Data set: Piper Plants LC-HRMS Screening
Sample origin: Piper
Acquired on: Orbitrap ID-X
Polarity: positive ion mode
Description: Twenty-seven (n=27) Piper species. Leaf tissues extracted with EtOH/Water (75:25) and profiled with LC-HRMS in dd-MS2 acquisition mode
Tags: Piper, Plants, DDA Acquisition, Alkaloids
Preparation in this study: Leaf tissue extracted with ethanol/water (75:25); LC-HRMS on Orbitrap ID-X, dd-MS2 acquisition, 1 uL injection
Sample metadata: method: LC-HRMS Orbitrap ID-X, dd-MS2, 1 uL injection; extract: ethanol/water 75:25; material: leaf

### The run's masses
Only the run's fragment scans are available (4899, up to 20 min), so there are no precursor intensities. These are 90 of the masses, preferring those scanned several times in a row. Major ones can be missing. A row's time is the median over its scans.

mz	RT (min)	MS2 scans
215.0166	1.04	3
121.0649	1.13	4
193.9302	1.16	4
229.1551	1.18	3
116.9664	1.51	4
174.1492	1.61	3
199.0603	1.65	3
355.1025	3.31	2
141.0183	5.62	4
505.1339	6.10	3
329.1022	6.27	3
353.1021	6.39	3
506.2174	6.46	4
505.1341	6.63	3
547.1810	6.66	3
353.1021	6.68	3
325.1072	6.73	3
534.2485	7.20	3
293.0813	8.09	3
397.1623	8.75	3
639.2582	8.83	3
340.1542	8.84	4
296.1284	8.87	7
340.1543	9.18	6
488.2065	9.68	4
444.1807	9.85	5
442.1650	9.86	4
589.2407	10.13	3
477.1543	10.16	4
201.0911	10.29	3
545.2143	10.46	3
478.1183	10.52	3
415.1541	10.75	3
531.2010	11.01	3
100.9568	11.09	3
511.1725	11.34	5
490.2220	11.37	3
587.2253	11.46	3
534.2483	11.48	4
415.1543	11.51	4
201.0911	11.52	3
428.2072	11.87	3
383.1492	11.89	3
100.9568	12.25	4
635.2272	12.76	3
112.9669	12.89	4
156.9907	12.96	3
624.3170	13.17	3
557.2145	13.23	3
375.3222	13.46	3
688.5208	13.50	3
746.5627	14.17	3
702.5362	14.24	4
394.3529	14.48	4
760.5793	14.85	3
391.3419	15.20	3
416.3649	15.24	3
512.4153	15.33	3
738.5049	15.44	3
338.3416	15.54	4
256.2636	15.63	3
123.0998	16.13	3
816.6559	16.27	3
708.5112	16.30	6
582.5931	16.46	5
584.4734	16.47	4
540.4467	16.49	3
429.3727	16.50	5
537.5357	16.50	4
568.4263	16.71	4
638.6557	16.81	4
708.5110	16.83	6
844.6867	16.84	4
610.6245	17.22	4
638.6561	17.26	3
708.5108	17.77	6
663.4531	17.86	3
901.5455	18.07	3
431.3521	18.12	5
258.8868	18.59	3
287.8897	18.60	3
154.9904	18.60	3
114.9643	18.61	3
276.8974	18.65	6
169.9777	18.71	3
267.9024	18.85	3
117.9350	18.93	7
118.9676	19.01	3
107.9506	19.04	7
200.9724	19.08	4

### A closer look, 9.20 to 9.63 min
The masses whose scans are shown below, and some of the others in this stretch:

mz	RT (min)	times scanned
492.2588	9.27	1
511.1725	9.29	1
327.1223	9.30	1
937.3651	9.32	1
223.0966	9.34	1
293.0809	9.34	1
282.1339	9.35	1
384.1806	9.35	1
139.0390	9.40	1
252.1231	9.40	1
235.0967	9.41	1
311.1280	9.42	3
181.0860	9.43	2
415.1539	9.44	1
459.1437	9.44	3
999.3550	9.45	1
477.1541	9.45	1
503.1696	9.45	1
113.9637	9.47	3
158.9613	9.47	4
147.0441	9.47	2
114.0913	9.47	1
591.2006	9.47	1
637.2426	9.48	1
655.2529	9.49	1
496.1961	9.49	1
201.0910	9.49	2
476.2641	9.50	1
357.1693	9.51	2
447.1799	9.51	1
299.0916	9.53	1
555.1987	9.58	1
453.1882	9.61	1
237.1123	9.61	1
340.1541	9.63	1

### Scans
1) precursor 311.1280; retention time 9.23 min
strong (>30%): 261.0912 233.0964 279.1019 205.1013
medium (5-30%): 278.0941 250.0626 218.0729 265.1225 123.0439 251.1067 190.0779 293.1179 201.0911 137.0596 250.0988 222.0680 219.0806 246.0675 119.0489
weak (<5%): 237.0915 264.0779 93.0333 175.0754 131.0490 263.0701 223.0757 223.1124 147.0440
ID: Composition C19H19O4+; not identified further. (p = 1.00).
Assigned peaks:
m/z 93.0333 C6H5O+
m/z 119.0489 C8H7O+
m/z 123.0439 C7H7O2+
m/z 137.0596 C8H9O2+
m/z 201.0911 C13H13O2+
m/z 205.1013 C16H13+
m/z 218.0729 C16H10O+•
m/z 219.0806 C16H11O+ (C3H8O3 lost)
m/z 233.0964 C17H13O+ (C2H6O3 lost)
m/z 237.0915 C16H13O2+ (C3H6O2 lost)
m/z 250.0626 C16H10O3+•
m/z 251.1067 C17H15O2+ (C2H4O2 lost)
m/z 261.0912 C18H13O2+
m/z 265.1225 C18H17O2+ (CH2O2 lost)
m/z 278.0941 C18H14O3+•
m/z 279.1019 C18H15O3+ (CH4O lost)
m/z 293.1179 C19H17O3+ (H2O lost)

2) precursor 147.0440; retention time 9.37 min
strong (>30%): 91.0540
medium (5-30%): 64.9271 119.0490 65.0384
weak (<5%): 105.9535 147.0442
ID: Composition C9H7O2+; not identified further. (p = 1.00).
Assigned peaks:
m/z 65.0384 C5H5+ (C4H2O2 lost)
m/z 91.0540 C7H7+ (C2O2 lost)
m/z 119.0490 C8H7O+ (CO lost)
m/z 147.0442 C9H7O2+ (precursor)

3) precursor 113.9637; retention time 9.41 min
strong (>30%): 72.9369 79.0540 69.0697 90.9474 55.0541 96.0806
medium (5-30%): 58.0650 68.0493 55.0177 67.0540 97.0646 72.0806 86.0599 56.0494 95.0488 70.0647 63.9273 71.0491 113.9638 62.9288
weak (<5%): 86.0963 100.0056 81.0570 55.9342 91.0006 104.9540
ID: No confident formula. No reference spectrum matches.

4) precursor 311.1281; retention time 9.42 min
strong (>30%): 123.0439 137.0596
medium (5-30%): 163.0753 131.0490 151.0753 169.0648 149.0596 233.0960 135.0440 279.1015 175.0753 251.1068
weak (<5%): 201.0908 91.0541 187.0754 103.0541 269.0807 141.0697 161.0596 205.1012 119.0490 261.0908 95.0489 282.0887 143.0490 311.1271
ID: Composition C19H19O4+; not identified further. (p = 1.00).
Assigned peaks:
m/z 91.0541 C7H7+
m/z 103.0541 C8H7+
m/z 123.0439 C7H7O2+
m/z 131.0490 C9H7O+
m/z 135.0440 C8H7O2+
m/z 137.0596 C8H9O2+
m/z 149.0596 C9H9O2+
m/z 151.0753 C9H11O2+
m/z 163.0753 C10H11O2+
m/z 169.0648 C12H9O+
m/z 175.0753 C11H11O2+
m/z 187.0754 C12H11O2+
m/z 201.0908 C13H13O2+
m/z 233.0960 C17H13O+ (C2H6O3 lost)
m/z 251.1068 C17H15O2+ (C2H4O2 lost)
m/z 269.0807 C16H13O4+ (C3H6 lost)
m/z 279.1015 C18H15O3+ (CH4O lost)
m/z 311.1271 C19H19O4+ (precursor)

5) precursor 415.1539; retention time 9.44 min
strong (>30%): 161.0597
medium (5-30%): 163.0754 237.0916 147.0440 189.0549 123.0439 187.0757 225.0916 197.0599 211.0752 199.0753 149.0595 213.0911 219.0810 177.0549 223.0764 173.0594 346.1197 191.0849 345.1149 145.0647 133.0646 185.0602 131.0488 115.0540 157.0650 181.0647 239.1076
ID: By mass alone: 123.0439 C7H7O2+, 115.0540 C9H7+. No confident formula. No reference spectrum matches.

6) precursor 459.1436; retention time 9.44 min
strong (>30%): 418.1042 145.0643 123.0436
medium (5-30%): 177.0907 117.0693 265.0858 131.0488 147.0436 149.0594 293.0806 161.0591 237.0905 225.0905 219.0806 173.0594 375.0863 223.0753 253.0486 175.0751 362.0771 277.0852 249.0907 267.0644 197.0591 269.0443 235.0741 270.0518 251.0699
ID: C27H23O7+; most likely C27H22O7 as [M+H]+. No structure assigned. (p = 0.76).
Assigned peaks:
m/z 117.0693 C9H9+
m/z 123.0436 C7H7O2+
m/z 131.0488 C9H7O+
m/z 145.0643 C10H9O+
m/z 147.0436 C9H7O2+
m/z 149.0594 C9H9O2+
m/z 161.0591 C10H9O2+
m/z 173.0594 C11H9O2+
m/z 175.0751 C11H11O2+
m/z 177.0907 C11H13O2+
m/z 197.0591 C13H9O2+
m/z 219.0806 C16H11O+
m/z 223.0753 C15H11O2+
m/z 225.0905 C15H13O2+
m/z 235.0741 C16H11O2+
m/z 237.0905 C16H13O2+
m/z 249.0907 C17H13O2+
m/z 251.0699 C16H11O3+
m/z 253.0486 C15H9O4+
m/z 265.0858 C17H13O3+
m/z 267.0644 C16H11O4+
m/z 269.0443 C15H9O5+
m/z 277.0852 C18H13O3+
m/z 293.0806 C18H13O4+
m/z 375.0863 C22H15O6+ (C5H8O lost)
m/z 418.1042 C24H18O7+•

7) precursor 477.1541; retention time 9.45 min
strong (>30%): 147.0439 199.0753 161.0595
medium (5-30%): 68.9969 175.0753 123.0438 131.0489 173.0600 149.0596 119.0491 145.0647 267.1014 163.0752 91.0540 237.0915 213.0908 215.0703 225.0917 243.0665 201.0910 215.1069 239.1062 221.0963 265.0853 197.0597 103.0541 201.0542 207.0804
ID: C27H25O8+; most likely C27H24O8 as [M+H]+. No structure assigned. (p = 0.73).
Assigned peaks:
m/z 68.9969 C3HO2+
m/z 91.0540 C7H7+
m/z 103.0541 C8H7+
m/z 119.0491 C8H7O+
m/z 123.0438 C7H7O2+
m/z 131.0489 C9H7O+
m/z 145.0647 C10H9O+
m/z 147.0439 C9H7O2+
m/z 149.0596 C9H9O2+
m/z 161.0595 C10H9O2+
m/z 163.0752 C10H11O2+
m/z 173.0600 C11H9O2+
m/z 175.0753 C11H11O2+
m/z 197.0597 C13H9O2+
m/z 199.0753 C13H11O2+
m/z 201.0542 C12H9O3+
m/z 201.0910 C13H13O2+
m/z 207.0804 C15H11O+
m/z 213.0908 C14H13O2+
m/z 215.0703 C13H11O3+
m/z 215.1069 C14H15O2+
m/z 221.0963 C16H13O+
m/z 225.0917 C15H13O2+
m/z 237.0915 C16H13O2+
m/z 239.1062 C16H15O2+
m/z 265.0853 C17H13O3+
m/z 267.1014 C17H15O3+

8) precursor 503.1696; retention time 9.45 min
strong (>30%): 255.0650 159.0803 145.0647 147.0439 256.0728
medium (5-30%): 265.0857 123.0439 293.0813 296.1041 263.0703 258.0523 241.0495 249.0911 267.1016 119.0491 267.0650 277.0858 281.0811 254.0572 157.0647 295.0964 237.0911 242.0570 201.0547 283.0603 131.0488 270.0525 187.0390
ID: Reads as calcium adduct ion (CaC15H35N4O10S+). (p = 0.51)

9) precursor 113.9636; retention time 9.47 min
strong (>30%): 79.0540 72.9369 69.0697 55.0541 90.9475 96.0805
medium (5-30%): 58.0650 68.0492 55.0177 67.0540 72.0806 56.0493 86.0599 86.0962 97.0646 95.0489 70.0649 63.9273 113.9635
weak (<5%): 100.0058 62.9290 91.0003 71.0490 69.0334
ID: No confident formula. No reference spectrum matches.

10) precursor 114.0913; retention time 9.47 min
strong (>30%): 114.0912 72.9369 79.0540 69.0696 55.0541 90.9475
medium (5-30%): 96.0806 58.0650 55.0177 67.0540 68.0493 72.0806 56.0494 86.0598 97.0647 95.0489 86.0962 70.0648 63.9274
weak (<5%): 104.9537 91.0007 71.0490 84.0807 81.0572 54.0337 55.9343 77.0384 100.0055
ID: C6H12NO+; most likely C6H11NO as [M+H]+. No structure assigned. (p = 0.79).
Assigned peaks:
m/z 55.0177 C3H3O+ (C3H9N lost)
m/z 55.0541 C4H7+ (C2H5NO lost)
m/z 56.0494 C3H6N+ (C3H6O lost)
m/z 58.0650 C3H8N+ (C3H4O lost)
m/z 67.0540 C5H7+ (CH5NO lost)
m/z 68.0493 C4H6N+ (C2H6O lost)
m/z 69.0696 C5H9+ (CH3NO lost)
m/z 70.0648 C4H8N+ (C2H4O lost)
m/z 72.0806 C4H10N+ (C2H2O lost)
m/z 79.0540 C6H7+ (H2O + NH3 lost)
m/z 86.0598 C4H8NO+ (C2H4 lost)
m/z 86.0962 C5H12N+ (CO lost)
m/z 96.0806 C6H10N+ (H2O lost)
m/z 97.0647 C6H9O+ (NH3 lost)
m/z 114.0912 C6H12NO+ (precursor)
Chance of each structure:
Caprolactam, OC1=NCCCCC1 as [M+H]+ 0.12
Aminocaproic acid, NCCCCCC(=O)O as [M+H-H2O]+ 0.04
Leucine, CC(C)CC(N)C(=O)O as [M+H-H2O]+ 0.04
3-iminohexan-2-one, CCCC(=N)C(C)=O as [M+H]+ 0.03
something else 0.77

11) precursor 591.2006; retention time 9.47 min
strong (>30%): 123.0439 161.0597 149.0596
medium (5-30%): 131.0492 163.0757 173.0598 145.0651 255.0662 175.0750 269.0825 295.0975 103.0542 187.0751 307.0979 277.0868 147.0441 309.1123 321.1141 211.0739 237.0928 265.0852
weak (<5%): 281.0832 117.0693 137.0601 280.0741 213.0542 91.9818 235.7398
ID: By mass alone: 123.0439 C7H7O2+, 103.0542 C8H7+. No confident formula. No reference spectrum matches.

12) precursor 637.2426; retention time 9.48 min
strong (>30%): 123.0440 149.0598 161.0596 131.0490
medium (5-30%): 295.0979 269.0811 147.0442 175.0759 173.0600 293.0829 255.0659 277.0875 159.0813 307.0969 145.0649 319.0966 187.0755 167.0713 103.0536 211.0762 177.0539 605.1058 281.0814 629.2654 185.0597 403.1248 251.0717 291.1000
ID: By mass alone: 123.0440 C7H7O2+, 103.0536 C8H7+. No confident formula. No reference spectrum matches.

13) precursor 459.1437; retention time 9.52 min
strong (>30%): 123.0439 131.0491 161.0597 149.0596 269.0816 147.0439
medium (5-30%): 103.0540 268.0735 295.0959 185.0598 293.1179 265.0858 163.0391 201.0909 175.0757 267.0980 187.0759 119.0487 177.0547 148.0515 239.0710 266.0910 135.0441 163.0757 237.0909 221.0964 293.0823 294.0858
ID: Tentative composition C27H23O7+. (p = 0.78).
Assigned peaks:
m/z 103.0540 C8H7+
m/z 119.0487 C8H7O+
m/z 123.0439 C7H7O2+
m/z 131.0491 C9H7O+
m/z 135.0441 C8H7O2+
m/z 147.0439 C9H7O2+
m/z 148.0515 C9H8O2+•
m/z 149.0596 C9H9O2+
m/z 161.0597 C10H9O2+
m/z 163.0391 C9H7O3+
m/z 163.0757 C10H11O2+
m/z 175.0757 C11H11O2+
m/z 177.0547 C10H9O3+
m/z 185.0598 C12H9O2+
m/z 187.0759 C12H11O2+
m/z 201.0909 C13H13O2+
m/z 221.0964 C16H13O+
m/z 237.0909 C16H13O2+
m/z 239.0710 C15H11O3+
m/z 265.0858 C17H13O3+
m/z 268.0735 C16H12O4+•
m/z 293.1179 C19H17O3+
m/z 295.0959 C18H15O4+

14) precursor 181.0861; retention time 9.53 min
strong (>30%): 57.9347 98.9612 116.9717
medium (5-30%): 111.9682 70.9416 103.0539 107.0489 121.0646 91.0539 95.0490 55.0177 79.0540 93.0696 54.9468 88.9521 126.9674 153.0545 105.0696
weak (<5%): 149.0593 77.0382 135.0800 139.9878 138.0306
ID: C10H13O3+; most likely C10H12O3 as [M+H]+. No structure assigned. Much of the strong signal is not assigned to this ion.

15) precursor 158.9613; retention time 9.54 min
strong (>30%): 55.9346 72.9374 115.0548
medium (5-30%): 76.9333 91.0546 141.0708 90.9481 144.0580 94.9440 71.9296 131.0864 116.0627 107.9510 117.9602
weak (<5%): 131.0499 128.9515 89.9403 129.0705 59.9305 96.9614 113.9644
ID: Reads as salt cluster ion. (p = 0.80)

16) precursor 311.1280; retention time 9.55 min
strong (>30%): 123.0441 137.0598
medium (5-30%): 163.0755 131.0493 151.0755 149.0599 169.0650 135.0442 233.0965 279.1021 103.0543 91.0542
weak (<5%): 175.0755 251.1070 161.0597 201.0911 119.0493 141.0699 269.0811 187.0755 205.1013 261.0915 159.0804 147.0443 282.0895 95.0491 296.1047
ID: Composition C19H19O4+; not identified further. (p = 1.00).
Assigned peaks:
m/z 91.0542 C7H7+
m/z 103.0543 C8H7+
m/z 119.0493 C8H7O+
m/z 123.0441 C7H7O2+
m/z 131.0493 C9H7O+
m/z 135.0442 C8H7O2+
m/z 137.0598 C8H9O2+
m/z 141.0699 C11H9+
m/z 149.0599 C9H9O2+
m/z 151.0755 C9H11O2+
m/z 161.0597 C10H9O2+
m/z 163.0755 C10H11O2+
m/z 169.0650 C12H9O+
m/z 175.0755 C11H11O2+
m/z 201.0911 C13H13O2+
m/z 233.0965 C17H13O+ (C2H6O3 lost)
m/z 251.1070 C17H15O2+ (C2H4O2 lost)
m/z 269.0811 C16H13O4+ (C3H6 lost)
m/z 279.1021 C18H15O3+ (CH4O lost)

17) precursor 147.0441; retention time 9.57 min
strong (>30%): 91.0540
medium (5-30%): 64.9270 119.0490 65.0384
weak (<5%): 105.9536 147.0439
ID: Composition C9H7O2+; not identified further. (p = 1.00).
Assigned peaks:
m/z 65.0384 C5H5+ (C4H2O2 lost)
m/z 91.0540 C7H7+ (C2O2 lost)
m/z 119.0490 C8H7O+ (CO lost)
m/z 147.0439 C9H7O2+ (precursor)

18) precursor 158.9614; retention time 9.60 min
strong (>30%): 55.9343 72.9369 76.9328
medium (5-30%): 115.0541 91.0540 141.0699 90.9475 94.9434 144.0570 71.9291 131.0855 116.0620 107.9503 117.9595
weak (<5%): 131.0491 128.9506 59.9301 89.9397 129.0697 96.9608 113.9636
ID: Reads as salt cluster ion. (p = 0.80)

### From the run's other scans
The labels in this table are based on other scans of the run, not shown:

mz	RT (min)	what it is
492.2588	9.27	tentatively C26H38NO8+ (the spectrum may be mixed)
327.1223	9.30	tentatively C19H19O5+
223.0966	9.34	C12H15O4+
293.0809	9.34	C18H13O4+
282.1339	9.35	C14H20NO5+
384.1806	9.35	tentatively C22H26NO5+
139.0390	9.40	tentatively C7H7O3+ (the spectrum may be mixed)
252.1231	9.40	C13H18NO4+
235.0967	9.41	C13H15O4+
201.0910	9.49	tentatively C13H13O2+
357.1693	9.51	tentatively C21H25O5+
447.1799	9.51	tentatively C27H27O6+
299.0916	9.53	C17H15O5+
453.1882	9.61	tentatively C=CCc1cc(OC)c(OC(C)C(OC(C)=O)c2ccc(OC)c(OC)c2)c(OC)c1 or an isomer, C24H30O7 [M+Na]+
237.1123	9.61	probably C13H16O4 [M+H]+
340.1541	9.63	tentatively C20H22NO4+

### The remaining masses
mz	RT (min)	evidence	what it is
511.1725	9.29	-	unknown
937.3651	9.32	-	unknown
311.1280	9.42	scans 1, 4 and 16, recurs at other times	C19H19O4+ (perhaps background, or a peak's tail)
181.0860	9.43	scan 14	probably C10H12O3 [M+H]+ (the spectrum may be mixed)
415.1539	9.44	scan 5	unknown
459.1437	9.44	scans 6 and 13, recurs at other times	probably C27H22O7 [M+H]+ (perhaps background, or a peak's tail)
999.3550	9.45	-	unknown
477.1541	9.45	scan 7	probably C27H24O8 [M+H]+
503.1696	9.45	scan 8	probably a calcium adduct ion
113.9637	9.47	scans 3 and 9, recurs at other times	unknown (perhaps background, or a peak's tail)
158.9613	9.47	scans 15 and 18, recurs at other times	probably a salt cluster ion (perhaps background, or a peak's tail)
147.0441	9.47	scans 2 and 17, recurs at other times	C9H7O2+ (perhaps background, or a peak's tail)
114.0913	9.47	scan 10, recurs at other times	probably C6H11NO [M+H]+ (perhaps background, or a peak's tail)
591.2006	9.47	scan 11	unknown
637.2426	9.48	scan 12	unknown
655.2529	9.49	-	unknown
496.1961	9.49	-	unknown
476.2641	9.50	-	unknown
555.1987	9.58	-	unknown